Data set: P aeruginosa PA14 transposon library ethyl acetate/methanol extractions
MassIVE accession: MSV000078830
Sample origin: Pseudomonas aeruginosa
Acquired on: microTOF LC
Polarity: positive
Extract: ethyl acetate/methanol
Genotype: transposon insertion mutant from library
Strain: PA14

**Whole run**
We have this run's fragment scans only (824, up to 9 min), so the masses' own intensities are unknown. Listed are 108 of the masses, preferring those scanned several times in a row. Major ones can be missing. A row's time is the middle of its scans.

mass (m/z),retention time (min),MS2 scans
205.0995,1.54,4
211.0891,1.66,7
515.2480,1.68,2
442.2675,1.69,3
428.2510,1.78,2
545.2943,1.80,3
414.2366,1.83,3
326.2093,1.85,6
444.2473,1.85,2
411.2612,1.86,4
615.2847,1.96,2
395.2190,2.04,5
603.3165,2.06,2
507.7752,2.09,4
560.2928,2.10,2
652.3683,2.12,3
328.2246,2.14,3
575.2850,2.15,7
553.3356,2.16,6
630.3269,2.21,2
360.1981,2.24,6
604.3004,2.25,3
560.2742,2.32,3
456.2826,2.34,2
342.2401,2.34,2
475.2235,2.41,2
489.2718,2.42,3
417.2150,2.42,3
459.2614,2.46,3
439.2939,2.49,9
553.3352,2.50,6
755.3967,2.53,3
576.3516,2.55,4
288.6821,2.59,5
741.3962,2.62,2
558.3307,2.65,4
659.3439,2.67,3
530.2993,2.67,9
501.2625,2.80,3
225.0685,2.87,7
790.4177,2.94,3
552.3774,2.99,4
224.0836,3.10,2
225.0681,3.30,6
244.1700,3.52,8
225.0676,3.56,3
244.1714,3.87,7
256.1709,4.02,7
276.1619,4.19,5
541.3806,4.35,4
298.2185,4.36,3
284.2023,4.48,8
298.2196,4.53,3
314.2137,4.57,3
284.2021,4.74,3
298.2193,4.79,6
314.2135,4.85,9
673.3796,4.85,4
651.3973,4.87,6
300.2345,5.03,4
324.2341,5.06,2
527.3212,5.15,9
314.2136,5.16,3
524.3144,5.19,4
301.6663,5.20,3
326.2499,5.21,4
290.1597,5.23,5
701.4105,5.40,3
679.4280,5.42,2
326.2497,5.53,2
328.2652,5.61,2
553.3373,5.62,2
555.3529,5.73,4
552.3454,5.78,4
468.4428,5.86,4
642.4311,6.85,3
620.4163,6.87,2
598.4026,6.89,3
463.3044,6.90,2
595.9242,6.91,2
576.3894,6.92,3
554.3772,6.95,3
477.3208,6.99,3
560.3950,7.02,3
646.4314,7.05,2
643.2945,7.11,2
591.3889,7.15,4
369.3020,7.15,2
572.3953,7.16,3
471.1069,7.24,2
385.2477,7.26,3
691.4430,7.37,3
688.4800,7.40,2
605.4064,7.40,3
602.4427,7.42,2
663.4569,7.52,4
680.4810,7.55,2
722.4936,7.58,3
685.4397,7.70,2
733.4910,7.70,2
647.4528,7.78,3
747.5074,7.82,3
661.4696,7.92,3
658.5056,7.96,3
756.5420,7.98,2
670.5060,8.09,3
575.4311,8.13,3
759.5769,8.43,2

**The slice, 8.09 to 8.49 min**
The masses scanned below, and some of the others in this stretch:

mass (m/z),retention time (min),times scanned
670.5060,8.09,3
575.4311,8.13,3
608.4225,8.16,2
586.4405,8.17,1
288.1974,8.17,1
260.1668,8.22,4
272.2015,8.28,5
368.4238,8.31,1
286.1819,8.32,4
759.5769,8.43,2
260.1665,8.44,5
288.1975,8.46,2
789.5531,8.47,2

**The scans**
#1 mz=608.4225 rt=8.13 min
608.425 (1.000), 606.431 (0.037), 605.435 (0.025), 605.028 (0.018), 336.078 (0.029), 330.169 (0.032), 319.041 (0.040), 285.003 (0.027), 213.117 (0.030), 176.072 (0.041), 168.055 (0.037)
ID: Tentative composition C36H60NNaO3P+. This ion alone may not settle the call.

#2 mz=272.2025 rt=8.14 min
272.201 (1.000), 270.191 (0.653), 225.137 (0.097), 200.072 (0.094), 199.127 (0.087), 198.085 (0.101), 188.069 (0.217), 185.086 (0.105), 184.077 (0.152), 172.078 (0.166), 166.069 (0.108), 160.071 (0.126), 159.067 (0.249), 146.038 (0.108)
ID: Tentative composition C18H26NO+. A better scan would help confirm this. Some main peaks are unassigned, so the spectrum may be mixed.

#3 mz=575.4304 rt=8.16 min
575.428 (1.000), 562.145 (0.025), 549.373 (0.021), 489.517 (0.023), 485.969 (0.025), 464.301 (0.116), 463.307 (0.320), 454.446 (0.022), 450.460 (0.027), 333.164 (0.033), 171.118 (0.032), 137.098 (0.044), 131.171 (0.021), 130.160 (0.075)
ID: Likely formula C33H60O6 ([M+Na]+, ion C33H60NaO6+). A better scan would help confirm this.
Assigned peaks:
575.428 C33H60NaO6+ precursor
463.307 C25H44NaO6+
333.164 C17H26NaO5+
171.118 C13H15+
Candidates for C33H60O6 [M+Na]+, with the chance of each:
tris(2-ethylhexyl) cyclohexane-1,2,4-tricarboxylate, CCCCC(CC)COC(=O)C1CCC(C(=O)OCC(CC)CCCC)C(C(=O)OCC(CC)CCCC)C1 0.22
tris(2-ethylhexyl) cyclohexane-1,3,5-tricarboxylate, CCCCC(CC)COC(=O)C1CC(C(=O)OCC(CC)CCCC)CC(C(=O)OCC(CC)CCCC)C1 0.07
tris(2-ethylhexyl) cyclohexane-1,2,3-tricarboxylate, CCCCC(CC)COC(=O)C1CCCC(C(=O)OCC(CC)CCCC)C1C(=O)OCC(CC)CCCC 0.03
other 0.68

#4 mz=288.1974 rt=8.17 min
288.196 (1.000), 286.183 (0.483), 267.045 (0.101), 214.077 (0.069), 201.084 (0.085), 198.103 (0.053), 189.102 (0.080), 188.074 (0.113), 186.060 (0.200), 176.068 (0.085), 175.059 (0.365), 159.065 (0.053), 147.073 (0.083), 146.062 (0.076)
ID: Probably not a sample metabolite as such: calcium adduct ion, CaC17H30N+.

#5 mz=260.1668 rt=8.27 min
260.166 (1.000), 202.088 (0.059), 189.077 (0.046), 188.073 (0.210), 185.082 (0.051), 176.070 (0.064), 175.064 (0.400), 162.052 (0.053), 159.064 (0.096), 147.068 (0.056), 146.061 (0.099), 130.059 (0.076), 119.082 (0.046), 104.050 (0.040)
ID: Likely formula C16H21NO2 ([M+H]+, ion C16H22NO2+).
Assigned peaks:
260.166 C16H22NO2+ precursor
202.088 C12H12NO2+ loss of C4H10
188.073 C11H10NO2+ loss of C5H12
146.061 C9H8NO+
104.050 C7H6N+
Candidates for C16H21NO2 [M+H]+, with the chance of each:
2-heptyl-3-hydroxy-4(1H)-Quinolone, CCCCCCCc1nc2ccccc2c(O)c1O 0.37
other 0.63

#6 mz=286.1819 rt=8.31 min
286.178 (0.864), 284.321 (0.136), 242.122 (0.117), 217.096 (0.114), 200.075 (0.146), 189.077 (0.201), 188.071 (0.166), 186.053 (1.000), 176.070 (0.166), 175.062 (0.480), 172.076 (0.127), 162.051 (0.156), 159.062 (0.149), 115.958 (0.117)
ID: Likely formula C18H23NO2 ([M+H]+, ion C18H24NO2+). Likely class: Quinolines and derivatives. A better scan would help confirm this.
Assigned peaks:
286.178 C18H24NO2+ precursor
188.071 C11H10NO2+ loss of C7H14
186.053 C11H8NO2+
176.070 C10H10NO2+
172.076 C11H10NO+

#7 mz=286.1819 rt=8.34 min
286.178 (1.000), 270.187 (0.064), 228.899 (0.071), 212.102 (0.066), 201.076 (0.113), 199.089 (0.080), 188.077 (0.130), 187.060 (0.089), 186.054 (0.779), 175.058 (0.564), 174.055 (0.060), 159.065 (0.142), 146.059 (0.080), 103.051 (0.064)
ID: Tentative composition C18H24NO2+. A better scan would help confirm this.

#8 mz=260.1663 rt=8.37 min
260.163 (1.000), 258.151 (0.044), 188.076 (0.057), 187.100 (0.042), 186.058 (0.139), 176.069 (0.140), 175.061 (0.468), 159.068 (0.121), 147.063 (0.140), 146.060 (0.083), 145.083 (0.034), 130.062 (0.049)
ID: [M+H]+ of C16H21NO2; best candidate, uncertain: 2-heptyl-3-hydroxy-4(1H)-Quinolone, CCCCCCCc1nc2ccccc2c(O)c1O.
Assigned peaks:
260.163 C16H22NO2+ precursor
176.069 C10H10NO2+ loss of C6H12
146.060 C9H8NO+
Candidates for C16H21NO2 [M+H]+, with the chance of each:
2-heptyl-3-hydroxy-4(1H)-Quinolone, CCCCCCCc1nc2ccccc2c(O)c1O 0.53
other 0.47

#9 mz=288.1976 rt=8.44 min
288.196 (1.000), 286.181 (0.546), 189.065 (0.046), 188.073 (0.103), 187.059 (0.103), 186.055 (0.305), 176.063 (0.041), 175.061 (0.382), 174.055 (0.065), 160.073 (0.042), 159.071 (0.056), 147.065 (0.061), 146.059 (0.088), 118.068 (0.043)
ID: Probably not a sample metabolite as such: calcium adduct ion, CaC17H30N+.

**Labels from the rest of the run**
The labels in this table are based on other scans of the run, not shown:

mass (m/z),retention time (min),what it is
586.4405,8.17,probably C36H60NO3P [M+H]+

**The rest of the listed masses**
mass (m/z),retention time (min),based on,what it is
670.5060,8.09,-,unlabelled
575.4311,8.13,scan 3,probably C33H60O6 [M+Na]+
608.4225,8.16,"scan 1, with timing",probably [M+Na]+ of the molecule that gives 586.4405 (C36H60NO3P)
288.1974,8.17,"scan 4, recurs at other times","probably a calcium adduct ion (perhaps background, or a peak's tail)"
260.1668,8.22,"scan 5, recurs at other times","probably C16H21NO2 [M+H]+ (perhaps background, or a peak's tail)"
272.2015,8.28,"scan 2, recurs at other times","tentatively C18H26NO+ (the spectrum may be mixed) (perhaps background, or a peak's tail)"
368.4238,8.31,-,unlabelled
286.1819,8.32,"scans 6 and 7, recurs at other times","probably C18H23NO2 [M+H]+ (perhaps background, or a peak's tail)"
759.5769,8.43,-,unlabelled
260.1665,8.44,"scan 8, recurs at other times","tentatively 2-heptyl-3-hydroxy-4(1H)-Quinolone, C16H21NO2 [M+H]+ (perhaps background, or a peak's tail)"
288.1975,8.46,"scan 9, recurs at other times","probably a calcium adduct ion (perhaps background, or a peak's tail)"
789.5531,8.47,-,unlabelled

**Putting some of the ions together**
- At 8.17 min, 2 masses probably come from one molecule, C36H60NO3P: 586.4405 [M+H]+ and 608.4225 [M+Na]+.